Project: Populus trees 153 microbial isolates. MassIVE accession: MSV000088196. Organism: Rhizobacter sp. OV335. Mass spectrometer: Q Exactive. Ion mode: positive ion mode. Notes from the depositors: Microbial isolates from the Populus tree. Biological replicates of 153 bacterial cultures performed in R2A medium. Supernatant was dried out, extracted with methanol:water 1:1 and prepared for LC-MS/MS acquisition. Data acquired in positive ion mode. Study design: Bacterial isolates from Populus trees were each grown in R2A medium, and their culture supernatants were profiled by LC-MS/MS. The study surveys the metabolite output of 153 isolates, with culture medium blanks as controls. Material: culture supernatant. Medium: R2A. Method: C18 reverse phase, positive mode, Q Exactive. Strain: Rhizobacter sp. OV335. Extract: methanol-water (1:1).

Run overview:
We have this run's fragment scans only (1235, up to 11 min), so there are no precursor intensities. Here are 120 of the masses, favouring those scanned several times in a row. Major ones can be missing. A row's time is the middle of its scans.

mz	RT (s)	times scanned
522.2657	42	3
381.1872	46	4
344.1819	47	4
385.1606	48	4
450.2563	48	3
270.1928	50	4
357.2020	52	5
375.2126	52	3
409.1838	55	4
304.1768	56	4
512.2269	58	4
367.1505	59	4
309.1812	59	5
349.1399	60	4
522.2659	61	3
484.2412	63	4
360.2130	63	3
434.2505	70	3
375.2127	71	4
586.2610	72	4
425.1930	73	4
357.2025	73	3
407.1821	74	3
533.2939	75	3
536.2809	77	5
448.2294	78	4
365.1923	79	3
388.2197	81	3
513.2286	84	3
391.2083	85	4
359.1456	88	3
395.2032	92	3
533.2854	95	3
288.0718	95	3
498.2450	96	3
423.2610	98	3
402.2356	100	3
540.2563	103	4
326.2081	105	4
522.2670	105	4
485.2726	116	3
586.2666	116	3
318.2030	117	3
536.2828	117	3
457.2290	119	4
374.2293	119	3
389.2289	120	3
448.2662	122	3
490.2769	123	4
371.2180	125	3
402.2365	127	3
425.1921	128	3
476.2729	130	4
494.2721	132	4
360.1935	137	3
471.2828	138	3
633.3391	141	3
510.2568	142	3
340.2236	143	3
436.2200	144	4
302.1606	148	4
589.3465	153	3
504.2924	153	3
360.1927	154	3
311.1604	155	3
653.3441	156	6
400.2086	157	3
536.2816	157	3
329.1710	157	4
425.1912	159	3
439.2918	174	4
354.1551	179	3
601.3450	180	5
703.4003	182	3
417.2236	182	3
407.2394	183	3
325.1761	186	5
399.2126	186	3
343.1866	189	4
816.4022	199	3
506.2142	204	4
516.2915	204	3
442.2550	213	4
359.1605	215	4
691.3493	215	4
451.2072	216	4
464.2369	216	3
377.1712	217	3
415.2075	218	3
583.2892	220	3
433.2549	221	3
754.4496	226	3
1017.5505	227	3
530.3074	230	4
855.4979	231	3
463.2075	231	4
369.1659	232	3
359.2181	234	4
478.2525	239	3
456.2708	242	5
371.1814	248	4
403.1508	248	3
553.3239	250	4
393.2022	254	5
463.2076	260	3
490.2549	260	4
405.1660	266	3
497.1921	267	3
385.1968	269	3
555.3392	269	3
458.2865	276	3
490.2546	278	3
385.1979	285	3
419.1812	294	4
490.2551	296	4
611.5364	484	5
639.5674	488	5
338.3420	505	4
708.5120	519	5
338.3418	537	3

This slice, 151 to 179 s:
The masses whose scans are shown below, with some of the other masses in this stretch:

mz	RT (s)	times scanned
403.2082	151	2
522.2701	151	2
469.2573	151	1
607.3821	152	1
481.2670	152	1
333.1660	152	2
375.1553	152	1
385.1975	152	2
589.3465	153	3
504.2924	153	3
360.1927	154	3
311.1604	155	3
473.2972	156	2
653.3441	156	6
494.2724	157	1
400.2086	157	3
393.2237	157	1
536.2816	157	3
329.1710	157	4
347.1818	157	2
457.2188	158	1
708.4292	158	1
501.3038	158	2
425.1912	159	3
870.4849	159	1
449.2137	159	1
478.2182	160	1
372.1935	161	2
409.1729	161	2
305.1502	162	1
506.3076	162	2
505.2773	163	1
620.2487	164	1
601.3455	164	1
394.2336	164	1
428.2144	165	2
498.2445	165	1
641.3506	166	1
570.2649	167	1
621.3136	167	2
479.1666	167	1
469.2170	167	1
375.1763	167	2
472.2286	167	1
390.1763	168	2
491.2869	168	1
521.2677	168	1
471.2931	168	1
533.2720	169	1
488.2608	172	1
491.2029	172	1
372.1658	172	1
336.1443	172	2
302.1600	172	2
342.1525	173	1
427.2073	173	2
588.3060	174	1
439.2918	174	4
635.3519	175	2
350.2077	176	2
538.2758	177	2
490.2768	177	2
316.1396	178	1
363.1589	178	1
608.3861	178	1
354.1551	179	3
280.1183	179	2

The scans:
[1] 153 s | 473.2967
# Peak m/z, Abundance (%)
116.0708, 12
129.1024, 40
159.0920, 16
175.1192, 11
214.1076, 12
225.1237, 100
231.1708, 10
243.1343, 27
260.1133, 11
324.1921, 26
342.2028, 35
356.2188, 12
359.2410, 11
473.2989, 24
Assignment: Ion C22H41N4O7+, likely [M+H]+ of C22H40N4O7; structure open.
Peak formulas, by exact mass: 116.0708 C5H10NO2+; 159.0920 C10H11N2+; 175.1192 C6H15N4O2+; 214.1076 C10H16NO4+; 225.1237 C11H17N2O3+; 231.1708 C11H23N2O3+; 243.1343 C11H19N2O4+; 260.1133 C11H18NO6+; 324.1921 C16H26N3O4+; 342.2028 C16H28N3O5+; 356.2188 C17H30N3O5+; 473.2989 C22H41N4O7+ precursor

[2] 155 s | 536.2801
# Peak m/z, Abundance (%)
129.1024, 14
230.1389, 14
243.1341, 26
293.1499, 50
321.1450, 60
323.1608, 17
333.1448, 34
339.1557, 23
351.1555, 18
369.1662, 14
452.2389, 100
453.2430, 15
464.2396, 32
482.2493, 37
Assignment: Precursor loses 3 H2O to 482.2493. Formula: undetermined. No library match.

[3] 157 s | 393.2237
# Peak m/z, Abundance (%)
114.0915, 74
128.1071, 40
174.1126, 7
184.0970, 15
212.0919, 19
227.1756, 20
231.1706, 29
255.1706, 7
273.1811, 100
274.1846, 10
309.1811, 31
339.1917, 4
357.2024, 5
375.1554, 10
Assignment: Best ion formula, uncertain: C17H33N2O8+.
Peak formulas, by exact mass: 114.0915 C6H12NO+; 128.1071 C7H14NO+; 174.1126 C8H16NO3+; 184.0970 C9H14NO3+; 212.0919 C10H14NO4+; 227.1756 C12H23N2O2+; 231.1706 C11H23N2O3+; 255.1706 C13H23N2O3+; 273.1811 C13H25N2O4+; 309.1811 C16H25N2O4+; 339.1917 C17H27N2O5+ (3 H2O lost); 357.2024 C17H29N2O6+ (2 H2O lost)

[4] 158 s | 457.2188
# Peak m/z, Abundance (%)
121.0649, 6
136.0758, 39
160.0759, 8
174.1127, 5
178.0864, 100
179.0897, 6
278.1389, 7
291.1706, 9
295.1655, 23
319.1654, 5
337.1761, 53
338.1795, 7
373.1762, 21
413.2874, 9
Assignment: Ion C21H33N2O9+, likely [M+H]+ of C21H32N2O9; structure open.
Peak formulas, by exact mass: 121.0649 C8H9O+; 136.0758 C8H10NO+; 160.0759 C10H10NO+; 174.1127 C8H16NO3+; 178.0864 C10H12NO2+; 278.1389 C15H20NO4+; 291.1706 C16H23N2O3+; 295.1655 C15H23N2O4+; 319.1654 C17H23N2O4+; 337.1761 C17H25N2O5+; 373.1762 C20H25N2O5+

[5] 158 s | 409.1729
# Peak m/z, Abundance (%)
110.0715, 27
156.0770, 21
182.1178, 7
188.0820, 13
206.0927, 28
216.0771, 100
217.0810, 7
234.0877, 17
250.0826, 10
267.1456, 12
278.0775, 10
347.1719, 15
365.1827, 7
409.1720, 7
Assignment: Precursor loses C8H13NO5 to 206.0927. By mass alone: 156.0770 C6H10N3O2+, 110.0715 C5H8N3+. Possible markers: 110.0715 (histidine immonium). Formula candidates: C18H25N4O7+, score 0.33. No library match.

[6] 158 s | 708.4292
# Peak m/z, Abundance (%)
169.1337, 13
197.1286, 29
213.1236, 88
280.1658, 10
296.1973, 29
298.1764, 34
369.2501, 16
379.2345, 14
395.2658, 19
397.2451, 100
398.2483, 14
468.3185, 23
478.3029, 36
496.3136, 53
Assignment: [M+H]+ of C34H57N7O9; probably CC(C)C(NC(=O)C(NC(=O)C1CCCN1C(=O)C(N)C(C)O)C(C)C)C(=O)NC(C(=O)N1CCCC1C(=O)N1CCCC1C(=O)O)C(C)C or a near isomer. Class: Polypeptides.
Peak formulas, by exact mass: 169.1337 C9H17N2O+; 197.1286 C10H17N2O2+; 213.1236 C10H17N2O3+; 280.1658 C14H22N3O3+; 296.1973 C15H26N3O3+; 298.1764 C14H24N3O4+; 496.3136 C24H42N5O6+

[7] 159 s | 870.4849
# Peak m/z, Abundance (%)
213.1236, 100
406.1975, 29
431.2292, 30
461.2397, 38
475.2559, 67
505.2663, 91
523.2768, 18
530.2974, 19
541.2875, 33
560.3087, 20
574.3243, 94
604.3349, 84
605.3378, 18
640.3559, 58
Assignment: Formula: undetermined. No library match.

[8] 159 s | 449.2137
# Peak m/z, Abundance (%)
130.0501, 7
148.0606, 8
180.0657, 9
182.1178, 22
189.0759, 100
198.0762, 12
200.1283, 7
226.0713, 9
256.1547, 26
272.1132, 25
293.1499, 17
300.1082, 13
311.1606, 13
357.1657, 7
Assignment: Best ion formula, uncertain: C19H33N2O10+. This scan alone may not settle the call.
Peak formulas, by exact mass: 130.0501 C5H8NO3+; 148.0606 C5H10NO4+; 180.0657 C9H10NO3+; 182.1178 C10H16NO2+; 189.0759 C8H13O5+; 198.0762 C9H12NO4+; 200.1283 C10H18NO3+; 226.0713 C10H12NO5+; 256.1547 C13H22NO4+; 272.1132 C12H18NO6+; 300.1082 C13H18NO7+; 311.1606 C15H23N2O5+; 357.1657 C16H25N2O7+ (C3H8O3 lost)

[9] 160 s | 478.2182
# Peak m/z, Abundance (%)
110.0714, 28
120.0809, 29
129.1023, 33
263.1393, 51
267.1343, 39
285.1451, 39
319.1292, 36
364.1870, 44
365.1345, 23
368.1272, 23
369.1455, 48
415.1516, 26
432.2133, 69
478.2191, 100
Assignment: Ion C23H32N3O8+, likely [M+H]+ of C23H31N3O8; structure open.
Peak formulas, by exact mass: 110.0714 C5H8N3+; 263.1393 C14H19N2O3+; 267.1343 C13H19N2O4+; 285.1451 C13H21N2O5+; 319.1292 C16H19N2O5+; 364.1870 C18H26N3O5+; 365.1345 C17H21N2O7+; 368.1272 C21H20O6+•; 369.1455 C20H21N2O5+; 415.1516 C21H23N2O7+; 432.2133 C22H30N3O6+ (CH2O2 lost); 478.2191 C23H32N3O8+ precursor

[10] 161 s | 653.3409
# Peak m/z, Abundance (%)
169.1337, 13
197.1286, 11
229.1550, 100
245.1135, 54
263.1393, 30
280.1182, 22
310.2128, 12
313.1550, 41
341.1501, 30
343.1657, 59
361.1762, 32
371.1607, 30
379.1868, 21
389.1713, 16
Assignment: Ion C31H49N4O11+, likely [M+H]+ of C31H48N4O11; structure open. This scan alone may not settle the call.
Peak formulas, by exact mass: 169.1337 C9H17N2O+; 197.1286 C10H17N2O2+; 229.1550 C11H21N2O3+; 245.1135 C10H17N2O5+; 263.1393 C14H19N2O3+; 280.1182 C14H18NO5+; 310.2128 C16H28N3O3+; 313.1550 C18H21N2O3+; 341.1501 C19H21N2O4+; 343.1657 C19H23N2O4+; 361.1762 C19H25N2O5+; 371.1607 C20H23N2O5+; 379.1868 C19H27N2O6+; 389.1713 C20H25N2O6+

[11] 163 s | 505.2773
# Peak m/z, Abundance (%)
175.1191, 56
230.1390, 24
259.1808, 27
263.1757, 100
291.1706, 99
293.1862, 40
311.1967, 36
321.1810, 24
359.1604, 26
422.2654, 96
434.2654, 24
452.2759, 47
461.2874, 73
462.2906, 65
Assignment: Best ion formula, uncertain: C24H37N6O6+. This scan alone may not settle the call.
Peak formulas, by exact mass: 175.1191 C6H15N4O2+; 230.1390 C11H20NO4+; 259.1808 C16H23N2O+; 263.1757 C15H23N2O2+; 291.1706 C16H23N2O3+; 293.1862 C16H25N2O3+; 311.1967 C16H27N2O4+; 321.1810 C17H25N2O4+; 359.1604 C19H23N2O5+; 422.2654 C22H36N3O5+ (C2HN3O lost); 434.2654 C23H36N3O5+ (CHN3O lost); 452.2759 C21H36N6O5+•; 461.2874 C23H37N6O4+ (CO2 lost)

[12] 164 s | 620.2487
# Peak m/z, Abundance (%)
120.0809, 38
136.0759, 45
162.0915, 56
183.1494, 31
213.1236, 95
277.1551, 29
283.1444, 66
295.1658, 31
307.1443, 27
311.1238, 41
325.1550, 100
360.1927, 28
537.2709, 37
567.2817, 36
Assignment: By mass alone: 136.0759 C8H10NO+. Possible markers: 136.0759 (tyrosine immonium). Formula: undetermined. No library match.

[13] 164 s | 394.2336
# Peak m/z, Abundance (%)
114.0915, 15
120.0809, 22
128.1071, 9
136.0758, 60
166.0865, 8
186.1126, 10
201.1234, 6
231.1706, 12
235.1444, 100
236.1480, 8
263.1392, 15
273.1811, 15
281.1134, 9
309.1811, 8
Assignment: Ion C20H32N3O5+, likely [M+H]+ of C20H31N3O5; structure open.
Peak formulas, by exact mass: 114.0915 C6H12NO+; 128.1071 C7H14NO+; 136.0758 C8H10NO+; 166.0865 C9H12NO2+; 186.1126 C9H16NO3+; 201.1234 C9H17N2O3+; 231.1706 C11H23N2O3+; 235.1444 C13H19N2O2+; 263.1392 C14H19N2O3+; 273.1811 C13H25N2O4+; 281.1134 C13H17N2O5+; 309.1811 C16H25N2O4+ (C4H7NO lost)
Structure candidates for C20H31N3O5 [M+H]+, most likely first: 0.11 Tyr-Val-Leu, CC(C)CC(NC(=O)C(NC(=O)C(N)Cc1ccc(O)cc1)C(C)C)C(=O)O; 0.07 Tyr-Val-Ile, CCC(C)C(NC(=O)C(NC(=O)C(N)Cc1ccc(O)cc1)C(C)C)C(=O)O; 0.82 none of these

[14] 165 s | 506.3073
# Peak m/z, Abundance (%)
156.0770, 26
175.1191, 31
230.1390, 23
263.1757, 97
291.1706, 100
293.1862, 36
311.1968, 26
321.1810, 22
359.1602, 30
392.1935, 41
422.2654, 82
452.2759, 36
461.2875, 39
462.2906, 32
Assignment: Precursor loses CH3NO to 461.2875, 3 H2O to 452.2759. By mass alone: 156.0770 C6H10N3O2+. Formula: undetermined. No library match.

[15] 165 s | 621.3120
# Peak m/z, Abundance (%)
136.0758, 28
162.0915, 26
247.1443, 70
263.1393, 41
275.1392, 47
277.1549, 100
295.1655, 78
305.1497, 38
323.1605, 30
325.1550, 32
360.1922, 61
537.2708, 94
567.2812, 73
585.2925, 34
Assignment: Precursor loses 2 H2O to 585.2925, 3 H2O to 567.2812. By mass alone: 136.0758 C8H10NO+. Possible markers: 136.0758 (tyrosine immonium). Formula: undetermined. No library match.

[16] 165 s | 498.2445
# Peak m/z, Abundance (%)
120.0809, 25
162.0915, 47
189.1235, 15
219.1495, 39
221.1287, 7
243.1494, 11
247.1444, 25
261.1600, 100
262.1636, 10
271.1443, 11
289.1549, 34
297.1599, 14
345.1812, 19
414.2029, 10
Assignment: Ion C23H36N3O9+, likely [M+H]+ of C23H35N3O9; structure open.
Peak formulas, by exact mass: 162.0915 C10H12NO+; 189.1235 C8H17N2O3+; 219.1495 C13H19N2O+; 221.1287 C12H17N2O2+; 243.1494 C15H19N2O+; 247.1444 C14H19N2O2+; 261.1600 C15H21N2O2+; 271.1443 C16H19N2O2+; 289.1549 C16H21N2O3+; 345.1812 C19H25N2O4+; 414.2029 C22H28N3O5+

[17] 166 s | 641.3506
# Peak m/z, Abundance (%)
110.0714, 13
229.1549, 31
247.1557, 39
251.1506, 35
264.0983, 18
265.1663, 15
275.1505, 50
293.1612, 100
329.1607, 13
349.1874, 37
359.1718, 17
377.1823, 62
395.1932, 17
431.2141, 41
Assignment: Ion C29H49N6O10+, likely [M+H]+ of C29H48N6O10; structure open. This scan alone may not settle the call.
Peak formulas, by exact mass: 110.0714 C5H8N3+; 229.1549 C11H21N2O3+; 247.1557 C13H19N4O+; 251.1506 C12H19N4O2+; 264.0983 C12H14N3O4+; 265.1663 C13H21N4O2+; 275.1505 C14H19N4O2+; 293.1612 C14H21N4O3+; 395.1932 C18H27N4O6+; 431.2141 C18H31N4O8+

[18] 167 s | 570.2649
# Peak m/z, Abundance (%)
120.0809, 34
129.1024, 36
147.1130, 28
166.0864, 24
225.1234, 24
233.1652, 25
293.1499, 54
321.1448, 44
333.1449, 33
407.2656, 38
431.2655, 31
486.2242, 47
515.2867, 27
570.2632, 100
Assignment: By mass alone: 147.1130 C6H15N2O2+. Formula: undetermined. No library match.

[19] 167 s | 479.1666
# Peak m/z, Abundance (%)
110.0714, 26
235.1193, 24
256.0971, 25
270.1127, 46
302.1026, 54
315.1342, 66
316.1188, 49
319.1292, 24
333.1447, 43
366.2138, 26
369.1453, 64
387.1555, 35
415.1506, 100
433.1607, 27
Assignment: Ion C22H27N2O10+, likely [M+H]+ of C22H26N2O10; structure open.
Peak formulas, by exact mass: 256.0971 C15H14NO3+; 270.1127 C16H16NO3+; 302.1026 C16H16NO5+; 315.1342 C17H19N2O4+; 316.1188 C17H18NO5+; 319.1292 C16H19N2O5+; 333.1447 C17H21N2O5+; 369.1453 C20H21N2O5+; 387.1555 C20H23N2O6+ (C2H4O4 lost); 415.1506 C21H23N2O7+ (CH2O2 + H2O lost); 433.1607 C21H25N2O8+ (CH2O2 lost)

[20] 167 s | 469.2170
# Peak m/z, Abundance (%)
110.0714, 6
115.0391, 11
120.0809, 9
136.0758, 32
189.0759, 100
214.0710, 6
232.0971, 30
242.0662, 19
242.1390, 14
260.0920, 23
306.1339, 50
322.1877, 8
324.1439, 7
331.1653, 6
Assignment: By mass alone: 136.0758 C8H10NO+, 115.0391 C5H7O3+, 110.0714 C5H8N3+. Possible markers: 136.0758 (tyrosine immonium). Formula candidates: C22H33N2O9+, score 0.08. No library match.

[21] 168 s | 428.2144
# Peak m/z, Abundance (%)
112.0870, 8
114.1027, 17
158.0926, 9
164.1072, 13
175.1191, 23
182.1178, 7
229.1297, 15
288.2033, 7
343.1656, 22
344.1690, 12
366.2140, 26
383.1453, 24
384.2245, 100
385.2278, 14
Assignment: Precursor loses CO2 to 384.2245. By mass alone: 164.1072 C10H14NO+, 158.0926 C6H12N3O2+, 114.1027 C5H12N3+, 112.0870 C5H10N3+. Formula candidates: C18H30N5O7+, score 0.21. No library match.

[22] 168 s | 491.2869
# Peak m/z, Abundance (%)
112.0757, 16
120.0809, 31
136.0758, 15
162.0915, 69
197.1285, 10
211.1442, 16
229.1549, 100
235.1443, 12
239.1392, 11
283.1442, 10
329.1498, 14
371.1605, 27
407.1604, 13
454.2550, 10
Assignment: Best ion formula, uncertain: C25H39N4O6+.
Peak formulas, by exact mass: 112.0757 C6H10NO+; 136.0758 C8H10NO+; 162.0915 C10H12NO+; 197.1285 C10H17N2O2+; 211.1442 C11H19N2O2+; 229.1549 C11H21N2O3+; 235.1443 C13H19N2O2+; 239.1392 C12H19N2O3+; 283.1442 C17H19N2O2+; 329.1498 C18H21N2O4+

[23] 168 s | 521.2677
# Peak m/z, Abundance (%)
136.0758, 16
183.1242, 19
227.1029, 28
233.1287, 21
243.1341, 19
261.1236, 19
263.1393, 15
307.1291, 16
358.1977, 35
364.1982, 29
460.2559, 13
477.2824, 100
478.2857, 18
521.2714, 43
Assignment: By mass alone: 136.0758 C8H10NO+. Possible markers: 136.0758 (tyrosine immonium). Formula: undetermined. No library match.

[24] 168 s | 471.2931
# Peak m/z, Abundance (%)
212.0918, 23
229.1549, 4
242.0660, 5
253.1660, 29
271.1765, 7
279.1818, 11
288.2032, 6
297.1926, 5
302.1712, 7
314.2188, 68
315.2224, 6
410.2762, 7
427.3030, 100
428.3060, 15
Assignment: Precursor loses CO2 to 427.3030. Formula: undetermined. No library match.

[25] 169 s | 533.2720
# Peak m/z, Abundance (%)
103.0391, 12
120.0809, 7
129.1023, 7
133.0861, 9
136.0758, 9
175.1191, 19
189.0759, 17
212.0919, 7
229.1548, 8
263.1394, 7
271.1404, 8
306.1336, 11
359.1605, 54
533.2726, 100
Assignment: Ion C25H37N6O7+, likely [M+H]+ of C25H36N6O7; structure open.
Peak formulas, by exact mass: 103.0391 C4H7O3+; 136.0758 C8H10NO+; 175.1191 C6H15N4O2+; 189.0759 C8H13O5+; 212.0919 C10H14NO4+; 229.1548 C11H21N2O3+; 263.1394 C14H19N2O3+; 271.1404 C11H19N4O4+; 306.1336 C16H20NO5+; 359.1605 C19H23N2O5+; 533.2726 C25H37N6O7+ precursor

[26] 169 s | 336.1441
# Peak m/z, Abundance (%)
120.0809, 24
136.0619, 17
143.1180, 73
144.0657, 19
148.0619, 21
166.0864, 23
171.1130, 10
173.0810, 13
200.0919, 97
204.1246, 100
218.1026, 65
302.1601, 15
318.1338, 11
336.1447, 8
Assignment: Precursor loses H2O to 318.1338. By mass alone: 173.0810 C8H13O4+, 171.1130 C8H15N2O2+, 148.0619 C6H6N5+, 144.0657 C6H10NO3+, 143.1180 C7H15N2O+, 136.0619 C5H6N5+. Possible markers: 136.0619 (protonated adenine). Formula: undetermined. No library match.

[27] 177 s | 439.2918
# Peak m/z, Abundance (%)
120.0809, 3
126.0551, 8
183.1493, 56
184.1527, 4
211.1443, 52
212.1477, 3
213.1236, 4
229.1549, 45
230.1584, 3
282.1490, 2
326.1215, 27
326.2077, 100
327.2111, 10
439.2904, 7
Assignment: Ion C22H39N4O5+, likely [M+H]+ of C22H38N4O5; structure open. Class: Polypeptides.
Peak formulas, by exact mass: 126.0551 C6H8NO2+; 183.1493 C10H19N2O+; 211.1443 C11H19N2O2+; 213.1236 C10H17N2O3+; 229.1549 C11H21N2O3+; 326.2077 C16H28N3O4+; 439.2904 C22H39N4O5+ precursor
Structure candidates for C22H38N4O5 [M+H]+, most likely first: 0.09 CC(C)CC(N)C(=O)N1CCCC1C(=O)N1CCCC1C(=O)NC(CC(C)C)C(=O)O; 0.07 CCC(C)C(N)C(=O)N1CCCC1C(=O)N1CCCC1C(=O)NC(CC(C)C)C(=O)O (in silico); 0.04 CCC(C)C(NC(=O)C1CCCN1C(=O)C1CCCN1C(=O)C(N)CC(C)C)C(=O)O (in silico); 0.04 CCC(C)C(N)C(=O)N1CCCC1C(=O)N1CCCC1C(=O)NC(C(=O)O)C(C)CC (in silico); 0.76 none of these

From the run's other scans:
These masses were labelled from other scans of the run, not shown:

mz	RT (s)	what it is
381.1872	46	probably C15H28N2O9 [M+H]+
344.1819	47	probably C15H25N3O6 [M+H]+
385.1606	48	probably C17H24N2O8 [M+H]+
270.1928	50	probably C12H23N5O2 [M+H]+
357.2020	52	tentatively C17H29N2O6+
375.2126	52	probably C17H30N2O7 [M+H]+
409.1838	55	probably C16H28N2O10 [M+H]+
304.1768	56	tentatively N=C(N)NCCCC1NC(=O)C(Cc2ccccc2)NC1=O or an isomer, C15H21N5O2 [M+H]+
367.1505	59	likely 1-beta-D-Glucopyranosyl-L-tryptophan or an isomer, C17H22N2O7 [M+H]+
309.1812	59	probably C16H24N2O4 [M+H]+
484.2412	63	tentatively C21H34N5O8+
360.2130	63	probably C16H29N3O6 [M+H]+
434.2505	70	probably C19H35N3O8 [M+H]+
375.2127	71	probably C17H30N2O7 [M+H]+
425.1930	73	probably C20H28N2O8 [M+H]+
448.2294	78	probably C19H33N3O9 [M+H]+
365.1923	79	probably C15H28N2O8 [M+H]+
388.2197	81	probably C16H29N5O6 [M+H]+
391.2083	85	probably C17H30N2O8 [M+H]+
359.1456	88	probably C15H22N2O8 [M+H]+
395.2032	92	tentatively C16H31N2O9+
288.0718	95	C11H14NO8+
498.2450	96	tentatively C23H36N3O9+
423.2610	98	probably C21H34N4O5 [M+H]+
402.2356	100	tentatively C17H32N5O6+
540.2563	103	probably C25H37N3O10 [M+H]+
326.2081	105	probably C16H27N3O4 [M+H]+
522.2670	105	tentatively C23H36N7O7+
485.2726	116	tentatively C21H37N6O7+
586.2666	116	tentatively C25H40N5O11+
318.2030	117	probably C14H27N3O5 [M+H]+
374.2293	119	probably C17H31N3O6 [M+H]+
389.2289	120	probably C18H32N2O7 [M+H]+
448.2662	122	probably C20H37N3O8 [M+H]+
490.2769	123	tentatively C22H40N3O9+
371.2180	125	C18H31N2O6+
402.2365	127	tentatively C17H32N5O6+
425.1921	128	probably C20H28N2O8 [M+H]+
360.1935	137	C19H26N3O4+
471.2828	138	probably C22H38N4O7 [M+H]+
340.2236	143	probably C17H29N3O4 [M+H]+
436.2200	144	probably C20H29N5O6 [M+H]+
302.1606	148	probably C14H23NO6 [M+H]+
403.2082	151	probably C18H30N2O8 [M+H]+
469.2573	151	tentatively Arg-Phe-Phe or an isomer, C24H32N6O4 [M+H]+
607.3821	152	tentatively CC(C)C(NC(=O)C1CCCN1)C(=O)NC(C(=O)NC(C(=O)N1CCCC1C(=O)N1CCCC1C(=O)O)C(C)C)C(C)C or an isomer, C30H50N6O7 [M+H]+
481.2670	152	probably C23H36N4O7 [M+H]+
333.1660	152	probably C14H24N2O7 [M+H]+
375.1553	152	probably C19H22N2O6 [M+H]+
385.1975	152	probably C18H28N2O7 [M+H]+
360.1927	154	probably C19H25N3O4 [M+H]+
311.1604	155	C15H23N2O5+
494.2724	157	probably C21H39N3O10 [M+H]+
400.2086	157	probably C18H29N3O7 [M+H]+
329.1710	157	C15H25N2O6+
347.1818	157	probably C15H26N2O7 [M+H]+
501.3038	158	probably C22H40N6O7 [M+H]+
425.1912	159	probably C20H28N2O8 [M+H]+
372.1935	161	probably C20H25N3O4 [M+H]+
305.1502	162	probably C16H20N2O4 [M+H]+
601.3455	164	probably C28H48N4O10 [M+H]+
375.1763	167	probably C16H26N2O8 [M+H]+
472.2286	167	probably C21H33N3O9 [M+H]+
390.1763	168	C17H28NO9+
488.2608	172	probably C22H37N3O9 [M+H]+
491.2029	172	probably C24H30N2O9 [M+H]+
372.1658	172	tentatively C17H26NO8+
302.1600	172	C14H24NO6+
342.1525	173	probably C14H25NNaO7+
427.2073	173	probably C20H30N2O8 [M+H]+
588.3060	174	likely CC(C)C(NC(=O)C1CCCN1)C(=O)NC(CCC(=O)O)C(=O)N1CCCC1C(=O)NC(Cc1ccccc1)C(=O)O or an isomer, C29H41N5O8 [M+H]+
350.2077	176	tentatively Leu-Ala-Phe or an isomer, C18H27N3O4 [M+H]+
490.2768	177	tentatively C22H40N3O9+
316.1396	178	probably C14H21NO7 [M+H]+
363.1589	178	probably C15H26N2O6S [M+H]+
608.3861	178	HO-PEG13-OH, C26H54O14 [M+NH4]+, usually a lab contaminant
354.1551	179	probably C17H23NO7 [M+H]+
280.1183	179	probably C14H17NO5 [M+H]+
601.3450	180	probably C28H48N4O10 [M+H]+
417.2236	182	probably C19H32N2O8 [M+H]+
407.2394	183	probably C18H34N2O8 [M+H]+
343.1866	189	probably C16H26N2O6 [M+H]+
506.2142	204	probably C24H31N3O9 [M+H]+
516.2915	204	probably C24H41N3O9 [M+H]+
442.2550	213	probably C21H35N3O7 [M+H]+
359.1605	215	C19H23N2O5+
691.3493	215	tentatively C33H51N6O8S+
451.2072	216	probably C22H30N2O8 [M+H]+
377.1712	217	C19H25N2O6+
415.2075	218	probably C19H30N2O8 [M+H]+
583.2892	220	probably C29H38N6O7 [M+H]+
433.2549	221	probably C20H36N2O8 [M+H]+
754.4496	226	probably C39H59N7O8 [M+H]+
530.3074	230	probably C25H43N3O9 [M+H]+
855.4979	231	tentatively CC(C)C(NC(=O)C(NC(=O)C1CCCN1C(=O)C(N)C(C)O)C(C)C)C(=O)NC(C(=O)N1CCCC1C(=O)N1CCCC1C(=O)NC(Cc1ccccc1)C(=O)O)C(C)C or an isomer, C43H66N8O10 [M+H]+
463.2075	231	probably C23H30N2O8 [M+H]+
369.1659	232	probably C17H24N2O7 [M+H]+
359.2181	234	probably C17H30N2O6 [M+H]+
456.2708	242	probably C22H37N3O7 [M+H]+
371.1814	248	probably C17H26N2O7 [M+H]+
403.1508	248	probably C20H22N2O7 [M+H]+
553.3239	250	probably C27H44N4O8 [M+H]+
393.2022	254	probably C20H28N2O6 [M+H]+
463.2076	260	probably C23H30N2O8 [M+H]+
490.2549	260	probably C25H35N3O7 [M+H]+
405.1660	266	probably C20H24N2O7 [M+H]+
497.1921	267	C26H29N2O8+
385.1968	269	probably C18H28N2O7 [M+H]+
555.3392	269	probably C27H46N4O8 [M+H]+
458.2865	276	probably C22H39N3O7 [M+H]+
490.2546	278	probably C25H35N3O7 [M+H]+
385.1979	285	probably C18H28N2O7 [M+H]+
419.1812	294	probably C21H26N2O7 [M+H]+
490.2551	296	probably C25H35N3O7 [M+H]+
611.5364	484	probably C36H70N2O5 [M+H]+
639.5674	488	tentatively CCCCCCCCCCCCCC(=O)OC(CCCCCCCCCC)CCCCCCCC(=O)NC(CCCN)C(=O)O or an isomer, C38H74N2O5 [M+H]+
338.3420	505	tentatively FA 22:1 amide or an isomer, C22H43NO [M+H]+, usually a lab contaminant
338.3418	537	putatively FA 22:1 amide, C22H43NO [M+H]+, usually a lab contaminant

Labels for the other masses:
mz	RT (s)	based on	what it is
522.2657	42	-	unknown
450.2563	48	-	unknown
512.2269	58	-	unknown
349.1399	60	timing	probably [M+H-H2O]+ of the molecule that gives 367.1505 (likely 1-beta-D-Glucopyranosyl-L-tryptophan or an isomer)
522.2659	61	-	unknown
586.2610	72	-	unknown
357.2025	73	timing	probably [M+H-H2O]+ of the molecule that gives 375.2127 (C17H30N2O7)
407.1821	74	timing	probably [M+H-H2O]+ of the molecule that gives 425.1930 (C20H28N2O8)
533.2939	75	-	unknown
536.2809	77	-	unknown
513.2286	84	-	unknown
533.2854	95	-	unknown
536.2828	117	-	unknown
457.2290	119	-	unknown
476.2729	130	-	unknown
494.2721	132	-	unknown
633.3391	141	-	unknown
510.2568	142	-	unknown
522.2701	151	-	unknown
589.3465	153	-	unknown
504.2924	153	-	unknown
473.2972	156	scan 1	probably C22H40N4O7 [M+H]+
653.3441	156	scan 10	probably C31H48N4O11 [M+H]+
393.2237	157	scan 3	tentatively C17H33N2O8+
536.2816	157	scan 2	unknown
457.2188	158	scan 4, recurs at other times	probably C21H32N2O9 [M+H]+ (perhaps background, or a peak's tail)
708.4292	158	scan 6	likely CC(C)C(NC(=O)C(NC(=O)C1CCCN1C(=O)C(N)C(C)O)C(C)C)C(=O)NC(C(=O)N1CCCC1C(=O)N1CCCC1C(=O)O)C(C)C or an isomer, C34H57N7O9 [M+H]+
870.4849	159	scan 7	unknown
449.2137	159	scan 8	tentatively C19H33N2O10+
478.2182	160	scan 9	probably C23H31N3O8 [M+H]+
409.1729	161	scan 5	unknown
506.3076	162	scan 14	unknown
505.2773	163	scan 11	tentatively C24H37N6O6+
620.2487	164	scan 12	unknown
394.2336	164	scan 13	probably C20H31N3O5 [M+H]+
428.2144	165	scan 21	unknown
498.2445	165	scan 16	probably C23H35N3O9 [M+H]+
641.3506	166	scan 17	probably C29H48N6O10 [M+H]+
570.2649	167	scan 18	unknown
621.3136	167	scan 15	unknown
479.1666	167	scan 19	probably C22H26N2O10 [M+H]+
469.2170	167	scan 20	unknown
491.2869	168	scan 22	tentatively C25H39N4O6+
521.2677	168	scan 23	unknown
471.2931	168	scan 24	unknown
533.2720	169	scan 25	probably C25H36N6O7 [M+H]+
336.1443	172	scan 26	unknown
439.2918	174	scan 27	probably C22H38N4O5 [M+H]+
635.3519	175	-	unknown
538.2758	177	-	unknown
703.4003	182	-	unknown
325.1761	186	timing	probably [M+H-H2O]+ of the molecule that gives 343.1866 (C16H26N2O6)
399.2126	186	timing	probably [M+H-H2O]+ of the molecule that gives 417.2236 (C19H32N2O8)
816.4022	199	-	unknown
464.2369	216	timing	probably [M+Na]+ of the molecule that gives 442.2550 (C21H35N3O7)
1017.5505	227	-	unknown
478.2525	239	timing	probably [M+Na]+ of the molecule that gives 456.2708 (C22H37N3O7)
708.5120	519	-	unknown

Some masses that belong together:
- At 59 s, 2 masses probably come from one molecule, likely 1-beta-D-Glucopyranosyl-L-tryptophan or an isomer (C17H22N2O7): 367.1505 [M+H]+ and 349.1399 [M+H-H2O]+.
- At 71 s, 2 masses probably come from one molecule, C17H30N2O7: 375.2127 [M+H]+ and 357.2025 [M+H-H2O]+.
- At 73 s, 2 masses probably come from one molecule, C20H28N2O8: 425.1930 [M+H]+ and 407.1821 [M+H-H2O]+.
- At 182 s, 2 masses probably come from one molecule, C19H32N2O8: 417.2236 [M+H]+ and 399.2126 [M+H-H2O]+.
- At 189 s, 2 masses probably come from one molecule, C16H26N2O6: 343.1866 [M+H]+ and 325.1761 [M+H-H2O]+.
- At 213 s, 2 masses probably come from one molecule, C21H35N3O7: 442.2550 [M+H]+ and 464.2369 [M+Na]+.
- At 242 s, 2 masses probably come from one molecule, C22H37N3O7: 456.2708 [M+H]+ and 478.2525 [M+Na]+.